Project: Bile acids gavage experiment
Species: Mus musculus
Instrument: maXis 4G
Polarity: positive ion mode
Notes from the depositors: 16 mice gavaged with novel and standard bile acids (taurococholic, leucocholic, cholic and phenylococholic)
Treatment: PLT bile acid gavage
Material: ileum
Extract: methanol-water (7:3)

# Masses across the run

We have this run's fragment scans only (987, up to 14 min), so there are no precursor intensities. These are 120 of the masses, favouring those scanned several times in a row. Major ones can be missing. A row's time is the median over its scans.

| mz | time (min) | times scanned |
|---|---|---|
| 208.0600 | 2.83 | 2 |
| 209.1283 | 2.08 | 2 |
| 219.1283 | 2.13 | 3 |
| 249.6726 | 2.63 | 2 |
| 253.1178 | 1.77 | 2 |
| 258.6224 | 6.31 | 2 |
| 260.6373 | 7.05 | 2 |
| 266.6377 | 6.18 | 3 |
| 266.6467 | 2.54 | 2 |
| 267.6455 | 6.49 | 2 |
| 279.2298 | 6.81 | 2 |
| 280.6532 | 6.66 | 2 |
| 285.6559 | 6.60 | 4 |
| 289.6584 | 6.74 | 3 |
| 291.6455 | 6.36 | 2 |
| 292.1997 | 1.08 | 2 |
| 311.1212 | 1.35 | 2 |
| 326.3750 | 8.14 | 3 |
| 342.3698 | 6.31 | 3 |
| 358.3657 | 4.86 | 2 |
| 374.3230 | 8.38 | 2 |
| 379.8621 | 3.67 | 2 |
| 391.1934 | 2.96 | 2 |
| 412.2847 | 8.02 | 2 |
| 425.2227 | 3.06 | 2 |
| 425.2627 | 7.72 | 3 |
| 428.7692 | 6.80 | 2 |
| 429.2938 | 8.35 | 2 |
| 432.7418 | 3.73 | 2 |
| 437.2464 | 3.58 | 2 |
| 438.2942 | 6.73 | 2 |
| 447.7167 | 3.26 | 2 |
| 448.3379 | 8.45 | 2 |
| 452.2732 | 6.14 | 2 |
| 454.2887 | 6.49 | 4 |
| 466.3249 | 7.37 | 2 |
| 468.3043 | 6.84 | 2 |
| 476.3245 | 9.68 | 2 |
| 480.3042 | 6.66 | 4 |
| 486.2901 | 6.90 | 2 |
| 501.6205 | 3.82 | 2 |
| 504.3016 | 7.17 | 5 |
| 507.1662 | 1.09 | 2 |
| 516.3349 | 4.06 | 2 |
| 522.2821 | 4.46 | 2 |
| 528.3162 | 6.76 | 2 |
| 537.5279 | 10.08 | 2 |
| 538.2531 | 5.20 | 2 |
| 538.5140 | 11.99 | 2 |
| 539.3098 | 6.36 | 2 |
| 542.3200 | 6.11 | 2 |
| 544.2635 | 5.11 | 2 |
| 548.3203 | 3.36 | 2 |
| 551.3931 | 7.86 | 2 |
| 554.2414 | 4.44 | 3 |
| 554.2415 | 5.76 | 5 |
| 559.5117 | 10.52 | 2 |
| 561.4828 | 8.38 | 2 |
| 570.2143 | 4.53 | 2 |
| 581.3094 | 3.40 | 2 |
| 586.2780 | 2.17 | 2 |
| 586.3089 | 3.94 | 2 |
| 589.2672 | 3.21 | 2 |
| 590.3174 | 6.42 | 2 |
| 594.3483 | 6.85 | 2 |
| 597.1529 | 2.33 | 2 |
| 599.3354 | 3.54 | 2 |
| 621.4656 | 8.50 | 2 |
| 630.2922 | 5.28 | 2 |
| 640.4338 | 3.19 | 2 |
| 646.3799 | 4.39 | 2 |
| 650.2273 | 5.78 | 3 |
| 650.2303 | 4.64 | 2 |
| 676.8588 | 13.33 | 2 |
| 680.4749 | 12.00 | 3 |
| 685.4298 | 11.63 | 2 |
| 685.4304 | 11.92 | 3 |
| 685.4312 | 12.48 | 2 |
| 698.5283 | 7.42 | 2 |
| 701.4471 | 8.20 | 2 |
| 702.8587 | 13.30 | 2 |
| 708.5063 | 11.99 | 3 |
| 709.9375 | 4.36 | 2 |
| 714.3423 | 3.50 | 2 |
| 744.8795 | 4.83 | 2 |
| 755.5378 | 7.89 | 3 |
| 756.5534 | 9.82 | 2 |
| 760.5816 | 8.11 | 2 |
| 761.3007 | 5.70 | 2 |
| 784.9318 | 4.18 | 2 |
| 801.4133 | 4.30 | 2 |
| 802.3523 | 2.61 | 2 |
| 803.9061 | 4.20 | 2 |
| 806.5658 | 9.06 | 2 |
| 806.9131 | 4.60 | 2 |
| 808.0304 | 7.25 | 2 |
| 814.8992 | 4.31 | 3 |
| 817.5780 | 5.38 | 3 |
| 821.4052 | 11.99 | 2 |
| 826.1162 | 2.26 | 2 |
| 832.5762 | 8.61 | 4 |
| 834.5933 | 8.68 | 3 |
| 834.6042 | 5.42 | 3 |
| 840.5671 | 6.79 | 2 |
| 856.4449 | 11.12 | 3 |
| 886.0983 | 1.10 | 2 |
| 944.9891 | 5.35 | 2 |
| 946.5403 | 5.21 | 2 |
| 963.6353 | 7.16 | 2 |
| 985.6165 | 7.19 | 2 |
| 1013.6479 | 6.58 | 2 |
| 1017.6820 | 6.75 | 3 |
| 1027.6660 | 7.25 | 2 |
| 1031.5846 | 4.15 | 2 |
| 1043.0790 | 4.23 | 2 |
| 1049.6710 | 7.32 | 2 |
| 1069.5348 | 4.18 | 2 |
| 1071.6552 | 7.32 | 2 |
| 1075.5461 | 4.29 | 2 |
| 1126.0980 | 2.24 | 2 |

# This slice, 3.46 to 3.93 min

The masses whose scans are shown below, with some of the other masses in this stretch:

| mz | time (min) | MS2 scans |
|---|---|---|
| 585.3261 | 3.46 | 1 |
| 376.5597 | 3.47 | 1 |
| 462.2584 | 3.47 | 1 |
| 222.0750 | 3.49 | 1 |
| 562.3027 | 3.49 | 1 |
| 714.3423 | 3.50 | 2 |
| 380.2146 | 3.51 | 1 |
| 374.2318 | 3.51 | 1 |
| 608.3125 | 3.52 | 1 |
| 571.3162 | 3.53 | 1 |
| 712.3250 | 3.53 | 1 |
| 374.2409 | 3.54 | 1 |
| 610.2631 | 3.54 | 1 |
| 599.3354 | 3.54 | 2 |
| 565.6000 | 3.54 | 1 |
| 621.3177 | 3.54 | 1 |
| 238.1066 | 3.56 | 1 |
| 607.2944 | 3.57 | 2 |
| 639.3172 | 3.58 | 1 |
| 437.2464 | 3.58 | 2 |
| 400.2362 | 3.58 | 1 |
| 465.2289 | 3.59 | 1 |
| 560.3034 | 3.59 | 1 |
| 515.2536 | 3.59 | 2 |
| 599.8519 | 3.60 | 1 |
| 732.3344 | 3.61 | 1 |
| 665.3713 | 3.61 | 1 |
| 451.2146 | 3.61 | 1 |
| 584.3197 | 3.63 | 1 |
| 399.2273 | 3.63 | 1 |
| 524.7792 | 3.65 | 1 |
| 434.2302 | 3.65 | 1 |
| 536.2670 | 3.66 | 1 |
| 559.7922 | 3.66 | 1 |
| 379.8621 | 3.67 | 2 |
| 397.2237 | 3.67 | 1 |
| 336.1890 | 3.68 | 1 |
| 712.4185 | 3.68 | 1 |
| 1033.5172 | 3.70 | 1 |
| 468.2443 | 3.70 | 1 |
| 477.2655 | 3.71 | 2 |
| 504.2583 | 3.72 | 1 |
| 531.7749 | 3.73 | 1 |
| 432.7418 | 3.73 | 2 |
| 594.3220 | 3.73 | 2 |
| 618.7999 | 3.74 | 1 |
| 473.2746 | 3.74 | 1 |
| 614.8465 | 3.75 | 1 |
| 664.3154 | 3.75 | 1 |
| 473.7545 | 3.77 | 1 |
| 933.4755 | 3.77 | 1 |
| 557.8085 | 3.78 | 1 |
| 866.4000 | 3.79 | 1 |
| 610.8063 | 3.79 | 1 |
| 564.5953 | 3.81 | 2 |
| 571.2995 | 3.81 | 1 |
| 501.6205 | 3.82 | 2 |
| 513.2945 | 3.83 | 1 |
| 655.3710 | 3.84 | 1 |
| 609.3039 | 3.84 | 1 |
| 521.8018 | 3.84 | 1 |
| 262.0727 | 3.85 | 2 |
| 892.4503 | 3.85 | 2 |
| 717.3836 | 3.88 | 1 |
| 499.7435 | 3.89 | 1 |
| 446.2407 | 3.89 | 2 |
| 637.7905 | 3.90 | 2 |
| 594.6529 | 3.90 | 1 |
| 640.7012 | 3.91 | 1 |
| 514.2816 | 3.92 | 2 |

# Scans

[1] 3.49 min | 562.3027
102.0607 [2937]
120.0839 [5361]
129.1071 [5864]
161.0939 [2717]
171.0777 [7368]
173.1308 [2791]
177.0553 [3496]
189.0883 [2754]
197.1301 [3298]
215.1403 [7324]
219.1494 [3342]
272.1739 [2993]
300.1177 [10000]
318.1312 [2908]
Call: Best ion formula, uncertain: C24H44N5O10+. A better scan would help confirm this. (p = 0.70).
Assigned peaks:
- 171.0777 C7H11N2O3+
- 177.0553 C10H9O3+
- 189.0883 C7H13N2O4+
- 197.1301 C10H17N2O2+
- 215.1403 C10H19N2O3+
- 219.1494 C13H19N2O+
- 272.1739 C11H22N5O3+
- 318.1312 C12H20N3O7+

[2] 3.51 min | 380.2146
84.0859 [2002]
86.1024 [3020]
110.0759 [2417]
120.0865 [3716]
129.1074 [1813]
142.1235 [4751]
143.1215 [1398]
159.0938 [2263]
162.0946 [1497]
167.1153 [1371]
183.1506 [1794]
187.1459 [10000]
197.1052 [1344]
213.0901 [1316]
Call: Ion C19H30N3O5+, likely [M+H]+ of C19H29N3O5; structure open.

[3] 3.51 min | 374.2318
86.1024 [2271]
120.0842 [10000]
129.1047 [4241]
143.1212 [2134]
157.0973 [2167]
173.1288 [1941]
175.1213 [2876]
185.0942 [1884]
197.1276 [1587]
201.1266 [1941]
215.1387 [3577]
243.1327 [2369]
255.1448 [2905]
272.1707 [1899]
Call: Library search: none. Formula: undetermined.

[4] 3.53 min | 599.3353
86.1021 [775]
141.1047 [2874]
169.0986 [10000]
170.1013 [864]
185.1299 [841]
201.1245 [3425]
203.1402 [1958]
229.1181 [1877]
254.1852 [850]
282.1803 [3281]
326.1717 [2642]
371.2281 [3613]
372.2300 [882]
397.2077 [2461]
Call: Ion C27H47N6O9+, likely [M+H]+ of C27H46N6O9; structure open. (p = 0.99). Likely class: Polypeptides.
Assigned peaks:
- 169.0986 C8H13N2O2+
- 185.1299 C9H17N2O2+
- 201.1245 C9H17N2O3+
- 203.1402 C9H19N2O3+
- 229.1181 C8H15N5O3+•
- 326.1717 C15H24N3O5+

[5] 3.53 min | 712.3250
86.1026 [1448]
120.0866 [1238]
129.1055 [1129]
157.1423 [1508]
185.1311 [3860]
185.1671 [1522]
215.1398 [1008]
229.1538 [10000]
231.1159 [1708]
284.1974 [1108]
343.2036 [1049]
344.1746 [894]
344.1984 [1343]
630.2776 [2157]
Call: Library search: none. Formula: undetermined.

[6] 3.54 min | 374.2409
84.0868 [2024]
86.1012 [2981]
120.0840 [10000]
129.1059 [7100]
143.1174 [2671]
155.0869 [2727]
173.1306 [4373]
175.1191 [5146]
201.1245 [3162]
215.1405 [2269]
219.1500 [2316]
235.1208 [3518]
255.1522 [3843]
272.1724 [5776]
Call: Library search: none. Formula: undetermined.

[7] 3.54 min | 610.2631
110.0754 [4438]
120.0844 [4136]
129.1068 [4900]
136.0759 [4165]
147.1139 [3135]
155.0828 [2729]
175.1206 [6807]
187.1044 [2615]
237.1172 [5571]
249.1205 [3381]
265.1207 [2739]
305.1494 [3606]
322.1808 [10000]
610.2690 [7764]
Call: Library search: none. Formula: undetermined. Small ions: 155.0828 C7H11N2O2+, 147.1139 C6H15N2O2+, 136.0759 C8H10NO+. Often a marker: 136.0759 (tyrosine immonium); isomers are possible.

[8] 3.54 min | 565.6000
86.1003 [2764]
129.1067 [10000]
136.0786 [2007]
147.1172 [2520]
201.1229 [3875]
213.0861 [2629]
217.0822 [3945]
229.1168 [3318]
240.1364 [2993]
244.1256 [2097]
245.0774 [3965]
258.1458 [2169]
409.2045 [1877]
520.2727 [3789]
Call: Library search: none. Formula: undetermined. Small ions: 147.1172 C11H15+.

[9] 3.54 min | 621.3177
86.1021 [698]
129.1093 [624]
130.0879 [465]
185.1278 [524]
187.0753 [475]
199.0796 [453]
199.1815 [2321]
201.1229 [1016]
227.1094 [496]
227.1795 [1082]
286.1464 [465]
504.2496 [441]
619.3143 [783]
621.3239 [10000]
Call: Appears at about the same time as scan 4, and the two masses fit one molecule, C27H46N6O9, as [M+H]+ there and [M+Na]+ here. The ion is then C27H46N6NaO9+.
Assigned peaks:
- 199.1815 C11H23N2O+
- 621.3239 precursor

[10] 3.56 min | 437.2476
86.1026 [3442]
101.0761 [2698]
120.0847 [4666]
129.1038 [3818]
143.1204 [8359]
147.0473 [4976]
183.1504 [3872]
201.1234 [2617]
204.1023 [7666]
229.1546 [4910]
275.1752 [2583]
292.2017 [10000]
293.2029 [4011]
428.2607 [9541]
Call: Best ion formula, uncertain: C20H33N6O5+. The call may need more than this one scan. (p = 0.61).
Assigned peaks:
- 129.1038 C6H13N2O+
- 183.1504 C10H19N2O+
- 204.1023 C12H14NO2+
- 275.1752 C14H21N5O+•

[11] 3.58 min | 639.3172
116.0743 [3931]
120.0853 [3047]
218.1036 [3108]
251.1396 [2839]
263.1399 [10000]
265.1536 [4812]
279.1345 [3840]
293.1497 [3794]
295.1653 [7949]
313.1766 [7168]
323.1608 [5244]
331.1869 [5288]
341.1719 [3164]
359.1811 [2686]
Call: Best ion formula, uncertain: C30H47N4O11+. (p = 0.64).
Possible structures for C30H46N4O11 [M+H]+ (probability):
- CC(C)CC(NC(=O)C(NCC(=O)C(O)C(O)C(O)CO)C(C)O)C(=O)NC(Cc1ccccc1)C(=O)N1CCCC1C(=O)O (in silico) (0.14)
- something else (0.86)
Assigned peaks:
- 218.1036 C9H16NO5+
- 251.1396 C13H19N2O3+
- 263.1399 C14H19N2O3+
- 279.1345 C14H19N2O4+
- 313.1766 C15H25N2O5+
- 323.1608 C16H23N2O5+
- 331.1869 C15H27N2O6+
- 341.1719 C16H25N2O6+

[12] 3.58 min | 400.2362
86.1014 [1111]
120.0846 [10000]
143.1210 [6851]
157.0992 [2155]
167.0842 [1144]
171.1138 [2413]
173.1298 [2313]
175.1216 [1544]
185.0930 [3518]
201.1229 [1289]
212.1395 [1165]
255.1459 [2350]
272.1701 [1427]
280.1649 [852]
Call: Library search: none. Formula: undetermined. Small ions: 173.1298 C8H17N2O2+, 171.1138 C8H15N2O2+.

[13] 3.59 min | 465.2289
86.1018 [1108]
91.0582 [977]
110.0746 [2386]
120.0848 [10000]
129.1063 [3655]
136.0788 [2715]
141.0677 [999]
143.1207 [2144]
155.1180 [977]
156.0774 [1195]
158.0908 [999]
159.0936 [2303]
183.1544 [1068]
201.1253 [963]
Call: Best ion formula, uncertain: C22H33N4O7+. A better scan would help confirm this. Some main peaks are unassigned, so the spectrum may be mixed.

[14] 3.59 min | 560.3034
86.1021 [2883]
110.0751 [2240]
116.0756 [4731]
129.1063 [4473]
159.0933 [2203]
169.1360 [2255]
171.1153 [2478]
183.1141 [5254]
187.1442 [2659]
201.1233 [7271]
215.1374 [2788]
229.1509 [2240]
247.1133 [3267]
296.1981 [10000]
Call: Best ion formula, uncertain: C28H42N5O7+. Another ion of the same compound would help confirm this. (p = 0.63).
Assigned peaks:
- 159.0933 C10H11N2+
- 183.1141 C9H15N2O2+
- 187.1442 C9H19N2O2+
- 247.1133 C18H15O+
- 296.1981 C15H26N3O3+

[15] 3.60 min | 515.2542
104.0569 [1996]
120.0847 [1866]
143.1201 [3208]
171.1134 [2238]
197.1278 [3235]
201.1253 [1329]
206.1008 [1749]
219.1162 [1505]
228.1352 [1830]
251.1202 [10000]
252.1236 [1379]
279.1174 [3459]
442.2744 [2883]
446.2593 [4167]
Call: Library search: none. Formula: undetermined. Small ions: 171.1134 C8H15N2O2+.

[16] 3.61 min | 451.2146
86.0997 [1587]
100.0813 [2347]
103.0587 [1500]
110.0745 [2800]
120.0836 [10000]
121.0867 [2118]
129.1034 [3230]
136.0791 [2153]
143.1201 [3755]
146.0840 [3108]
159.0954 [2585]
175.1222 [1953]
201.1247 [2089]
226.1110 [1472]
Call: Best ion formula, uncertain: C21H31N4O7+. A better scan would help confirm this. Some main peaks are unassigned, so the spectrum may be mixed.

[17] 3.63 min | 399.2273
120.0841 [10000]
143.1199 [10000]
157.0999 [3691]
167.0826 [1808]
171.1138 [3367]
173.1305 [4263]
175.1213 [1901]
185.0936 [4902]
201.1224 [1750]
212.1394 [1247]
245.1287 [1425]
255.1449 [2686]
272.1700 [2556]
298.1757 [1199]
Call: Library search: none. Formula: undetermined. Small ions: 171.1138 C8H15N2O2+, 167.0826 C8H11N2O2+.

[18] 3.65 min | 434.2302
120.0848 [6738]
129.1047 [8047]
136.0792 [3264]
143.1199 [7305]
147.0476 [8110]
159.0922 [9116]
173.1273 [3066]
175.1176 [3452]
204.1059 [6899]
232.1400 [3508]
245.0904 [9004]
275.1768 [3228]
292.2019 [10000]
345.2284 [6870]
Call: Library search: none. Formula: undetermined. Small ions: 159.0922 C10H11N2+. Often a marker: 159.0922 (tryptophan immonium); isomers are possible.

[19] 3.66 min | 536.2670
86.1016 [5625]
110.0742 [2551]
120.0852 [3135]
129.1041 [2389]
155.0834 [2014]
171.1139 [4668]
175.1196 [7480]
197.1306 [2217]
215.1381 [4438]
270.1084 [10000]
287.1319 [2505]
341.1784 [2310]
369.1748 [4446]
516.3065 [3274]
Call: Composition C25H38N5O8+; not identified further. A better scan would help confirm this.

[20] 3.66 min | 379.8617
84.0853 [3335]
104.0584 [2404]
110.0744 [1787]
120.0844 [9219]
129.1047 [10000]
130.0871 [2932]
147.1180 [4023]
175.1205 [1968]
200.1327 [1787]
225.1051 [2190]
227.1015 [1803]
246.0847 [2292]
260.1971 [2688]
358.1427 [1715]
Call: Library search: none. Formula: undetermined. Small ions: 147.1180 C11H15+, 130.0871 C6H12NO2+.

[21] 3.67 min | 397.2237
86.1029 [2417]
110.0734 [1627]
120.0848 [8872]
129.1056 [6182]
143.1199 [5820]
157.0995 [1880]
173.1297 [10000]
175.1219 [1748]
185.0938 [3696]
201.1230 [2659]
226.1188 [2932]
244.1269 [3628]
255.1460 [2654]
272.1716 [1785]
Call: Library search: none. Formula: undetermined. Small ions: 173.1297 C8H17N2O2+.

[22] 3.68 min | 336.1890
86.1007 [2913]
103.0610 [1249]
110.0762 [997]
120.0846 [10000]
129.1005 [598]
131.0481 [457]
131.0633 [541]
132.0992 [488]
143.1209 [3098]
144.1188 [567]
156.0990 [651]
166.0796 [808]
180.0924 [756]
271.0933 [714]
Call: Ion C17H26N3O4+, likely [M+H]+ of C17H25N3O4; structure open. Some main peaks are unassigned, so the spectrum may be mixed.

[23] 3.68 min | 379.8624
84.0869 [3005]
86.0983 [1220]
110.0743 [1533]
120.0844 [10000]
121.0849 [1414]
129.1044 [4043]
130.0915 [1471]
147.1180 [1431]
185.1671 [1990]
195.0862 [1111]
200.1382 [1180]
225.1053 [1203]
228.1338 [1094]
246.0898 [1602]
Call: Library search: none. Formula: undetermined. Small ions: 147.1180 C11H15+.

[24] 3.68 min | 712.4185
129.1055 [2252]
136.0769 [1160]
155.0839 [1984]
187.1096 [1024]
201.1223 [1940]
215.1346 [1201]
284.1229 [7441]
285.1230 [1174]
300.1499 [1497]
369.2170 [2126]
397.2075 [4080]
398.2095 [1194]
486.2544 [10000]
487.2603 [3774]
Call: Ion C33H58N7O10+, likely [M+H]+ of C33H57N7O10; structure open. (p = 0.87).
Assigned peaks:
- 136.0769 C8H10NO+
- 187.1096 C8H15N2O3+
- 300.1499 C20H18N3+
- 486.2544 C16H36N7O10+

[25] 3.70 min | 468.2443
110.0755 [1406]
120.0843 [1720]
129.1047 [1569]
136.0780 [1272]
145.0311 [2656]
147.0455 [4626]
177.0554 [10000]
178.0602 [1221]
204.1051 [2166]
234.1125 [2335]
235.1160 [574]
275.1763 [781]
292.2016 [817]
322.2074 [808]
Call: Tentatively COc1cc(C=CC(=O)NCCCCNCCCNC(=O)C=Cc2ccc(O)cc2)ccc1O or a related isomer (C26H33N3O5, [M+H]+). A better scan would help confirm this. (p = 0.50).
Possible structures for C26H33N3O5 [M+H]+ (probability):
- COc1cc(C=CC(=O)NCCCCNCCCNC(=O)C=Cc2ccc(O)cc2)ccc1O (0.07)
- COc1cc(C=CC(=O)NCCCCN(CCCN)C(=O)C=Cc2ccc(O)cc2)ccc1O (0.06)
- COc1cc(C=CC(=O)N(CCCCN)CCCNC(=O)C=Cc2ccc(O)cc2)ccc1O (0.05)
- COc1cc(C=CC(=O)N(CCCN)CCCCNC(=O)C=Cc2ccc(O)cc2)ccc1O (0.04)
- something else (0.78)
Assigned peaks:
- 147.0455 C9H7O2+
- 177.0554 C10H9O3+
- 275.1763 C16H23N2O2+

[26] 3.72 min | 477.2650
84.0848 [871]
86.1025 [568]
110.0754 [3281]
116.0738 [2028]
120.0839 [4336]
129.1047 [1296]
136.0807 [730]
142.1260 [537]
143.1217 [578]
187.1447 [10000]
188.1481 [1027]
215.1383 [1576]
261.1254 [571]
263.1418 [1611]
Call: Composition C24H37N4O6+; not identified further. A better scan would help confirm this. Some main peaks are unassigned, so the spectrum may be mixed.

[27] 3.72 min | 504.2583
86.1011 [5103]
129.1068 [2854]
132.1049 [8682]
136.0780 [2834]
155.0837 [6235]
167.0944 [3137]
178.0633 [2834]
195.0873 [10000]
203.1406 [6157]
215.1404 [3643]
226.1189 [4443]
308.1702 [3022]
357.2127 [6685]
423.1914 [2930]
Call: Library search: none. Formula: undetermined.

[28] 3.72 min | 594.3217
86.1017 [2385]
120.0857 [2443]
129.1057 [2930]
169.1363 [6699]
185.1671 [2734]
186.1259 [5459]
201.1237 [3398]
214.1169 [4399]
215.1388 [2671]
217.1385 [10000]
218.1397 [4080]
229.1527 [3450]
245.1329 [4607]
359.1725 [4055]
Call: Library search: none. Formula: undetermined.

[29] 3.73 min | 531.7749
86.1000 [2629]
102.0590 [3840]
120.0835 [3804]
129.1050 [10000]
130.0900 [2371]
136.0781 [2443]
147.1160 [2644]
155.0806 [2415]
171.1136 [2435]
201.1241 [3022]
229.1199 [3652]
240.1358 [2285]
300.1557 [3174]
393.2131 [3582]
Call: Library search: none. Formula: undetermined. Small ions: 171.1136 C8H15N2O2+.

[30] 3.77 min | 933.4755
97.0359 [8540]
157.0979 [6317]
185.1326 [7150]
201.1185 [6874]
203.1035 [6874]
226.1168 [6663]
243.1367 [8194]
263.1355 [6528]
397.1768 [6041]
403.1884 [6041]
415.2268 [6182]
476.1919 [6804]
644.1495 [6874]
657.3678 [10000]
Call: Composition C46H65N10O11+; not identified further. Another ion of the same compound would help confirm this. (p = 0.91).
Assigned peaks:
- 157.0979 C7H13N2O2+
- 185.1326 C14H17+
- 203.1035 C8H15N2O4+
- 243.1367 C12H15N6+
- 263.1355 C9H19N4O5+
- 476.1919 C20H26N7O7+

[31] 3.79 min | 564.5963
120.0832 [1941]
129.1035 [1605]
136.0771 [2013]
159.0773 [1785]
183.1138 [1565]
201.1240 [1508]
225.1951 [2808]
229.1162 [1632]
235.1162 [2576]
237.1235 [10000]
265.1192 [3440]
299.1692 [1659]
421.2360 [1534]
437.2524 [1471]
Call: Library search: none. Formula: undetermined. Small ions: 159.0773 C6H11N2O3+.

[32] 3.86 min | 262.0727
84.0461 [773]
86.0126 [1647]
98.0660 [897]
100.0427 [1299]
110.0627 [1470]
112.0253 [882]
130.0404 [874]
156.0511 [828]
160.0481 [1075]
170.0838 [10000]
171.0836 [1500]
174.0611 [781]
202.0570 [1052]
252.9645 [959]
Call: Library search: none. Formula: undetermined. Small ions: 130.0404 C7H4N3+.

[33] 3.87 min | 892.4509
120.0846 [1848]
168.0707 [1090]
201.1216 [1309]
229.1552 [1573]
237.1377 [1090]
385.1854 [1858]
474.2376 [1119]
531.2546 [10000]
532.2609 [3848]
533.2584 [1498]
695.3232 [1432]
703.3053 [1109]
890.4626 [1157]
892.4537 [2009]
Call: Likely CC(C)C(N)C(=O)NC(C(=O)NC(Cc1ccc(O)cc1)C(=O)N1CCCC1C(=O)NC(Cc1c[nH]c2ccccc12)C(=O)NC(C(=O)NC(CCC(N)=O)C(=O)O)C(C)O)C(C)C or a close isomer (C44H61N9O11, [M+H]+). (p = 0.72). Likely class: Polypeptides. A better scan would help confirm this.
Assigned peaks:
- 229.1552 C11H21N2O3+
- 237.1377 C13H19NO3+•
- 385.1854 C15H25N6O6+
- 892.4537 precursor

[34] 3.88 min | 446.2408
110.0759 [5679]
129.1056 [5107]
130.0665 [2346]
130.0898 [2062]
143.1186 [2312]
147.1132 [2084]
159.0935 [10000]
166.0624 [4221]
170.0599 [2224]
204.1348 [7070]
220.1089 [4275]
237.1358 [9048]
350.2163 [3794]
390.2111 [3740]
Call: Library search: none. Formula: undetermined. Small ions: 147.1132 C6H15N2O2+, 143.1186 C7H15N2O+.

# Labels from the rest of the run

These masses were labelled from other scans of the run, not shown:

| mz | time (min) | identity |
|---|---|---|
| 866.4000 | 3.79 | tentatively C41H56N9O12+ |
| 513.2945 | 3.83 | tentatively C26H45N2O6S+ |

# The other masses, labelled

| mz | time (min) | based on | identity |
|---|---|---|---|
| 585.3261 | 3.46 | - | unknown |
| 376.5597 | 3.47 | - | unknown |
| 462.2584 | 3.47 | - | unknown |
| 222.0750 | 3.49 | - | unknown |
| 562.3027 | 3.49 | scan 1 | tentatively C24H44N5O10+ |
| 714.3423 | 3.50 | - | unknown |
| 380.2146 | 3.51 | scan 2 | probably C19H29N3O5 [M+H]+ |
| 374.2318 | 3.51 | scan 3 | unknown |
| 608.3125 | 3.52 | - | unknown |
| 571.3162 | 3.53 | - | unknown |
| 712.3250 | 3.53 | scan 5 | unknown |
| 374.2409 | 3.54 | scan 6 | unknown |
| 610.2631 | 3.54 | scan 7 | unknown |
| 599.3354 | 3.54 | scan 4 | probably C27H46N6O9 [M+H]+ |
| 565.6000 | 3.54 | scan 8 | unknown |
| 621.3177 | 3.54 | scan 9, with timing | probably [M+Na]+ of the molecule that gives 599.3354 (C27H46N6O9) |
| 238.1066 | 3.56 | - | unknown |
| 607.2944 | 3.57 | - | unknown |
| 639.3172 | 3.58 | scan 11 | tentatively C30H47N4O11+ |
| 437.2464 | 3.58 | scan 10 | tentatively C20H33N6O5+ |
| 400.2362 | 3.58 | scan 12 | unknown |
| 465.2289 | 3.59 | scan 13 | tentatively C22H33N4O7+ (the spectrum may be mixed) |
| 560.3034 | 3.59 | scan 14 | tentatively C28H42N5O7+ |
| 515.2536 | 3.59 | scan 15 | unknown |
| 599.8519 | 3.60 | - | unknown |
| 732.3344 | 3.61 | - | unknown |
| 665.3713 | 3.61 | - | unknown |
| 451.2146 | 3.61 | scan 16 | tentatively C21H31N4O7+ (the spectrum may be mixed) |
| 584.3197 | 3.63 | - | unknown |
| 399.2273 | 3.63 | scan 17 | unknown |
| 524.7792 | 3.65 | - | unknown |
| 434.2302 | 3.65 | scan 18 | unknown |
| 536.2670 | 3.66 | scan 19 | probably C25H38N5O8+ |
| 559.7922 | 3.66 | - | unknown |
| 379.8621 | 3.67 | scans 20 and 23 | unknown |
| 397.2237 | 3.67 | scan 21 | unknown |
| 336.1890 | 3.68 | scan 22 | probably C17H25N3O4 [M+H]+ (the spectrum may be mixed) |
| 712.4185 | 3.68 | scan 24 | probably C33H57N7O10 [M+H]+ |
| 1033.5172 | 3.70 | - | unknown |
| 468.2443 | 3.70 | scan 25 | tentatively COc1cc(C=CC(=O)NCCCCNCCCNC(=O)C=Cc2ccc(O)cc2)ccc1O or an isomer, C26H33N3O5 [M+H]+ |
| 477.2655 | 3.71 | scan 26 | probably C24H37N4O6+ (the spectrum may be mixed) |
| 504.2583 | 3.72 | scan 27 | unknown |
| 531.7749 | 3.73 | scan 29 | unknown |
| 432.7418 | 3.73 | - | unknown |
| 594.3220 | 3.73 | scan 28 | unknown |
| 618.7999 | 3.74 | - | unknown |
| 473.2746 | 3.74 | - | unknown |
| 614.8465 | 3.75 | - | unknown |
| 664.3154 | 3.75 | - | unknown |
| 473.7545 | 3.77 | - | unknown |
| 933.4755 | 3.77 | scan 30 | probably C46H65N10O11+ |
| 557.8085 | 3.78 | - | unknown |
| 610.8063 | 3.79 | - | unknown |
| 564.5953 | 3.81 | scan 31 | unknown |
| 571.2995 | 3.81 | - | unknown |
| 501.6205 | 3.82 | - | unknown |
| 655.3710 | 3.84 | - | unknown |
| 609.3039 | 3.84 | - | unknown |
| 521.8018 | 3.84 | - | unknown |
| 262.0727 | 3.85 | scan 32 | unknown |
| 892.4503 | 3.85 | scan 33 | likely CC(C)C(N)C(=O)NC(C(=O)NC(Cc1ccc(O)cc1)C(=O)N1CCCC1C(=O)NC(Cc1c[nH]c2ccccc12)C(=O)NC(C(=O)NC(CCC(N)=O)C(=O)O)C(C)O)C(C)C or an isomer, C44H61N9O11 [M+H]+ |
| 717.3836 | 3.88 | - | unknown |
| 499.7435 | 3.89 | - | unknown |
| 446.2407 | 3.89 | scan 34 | unknown |
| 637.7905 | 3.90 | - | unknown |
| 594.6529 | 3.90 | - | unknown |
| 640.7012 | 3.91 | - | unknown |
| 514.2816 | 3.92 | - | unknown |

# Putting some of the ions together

- At 3.54 min, 2 masses probably come from one molecule, C27H46N6O9: 599.3354 [M+H]+ and 621.3177 [M+Na]+.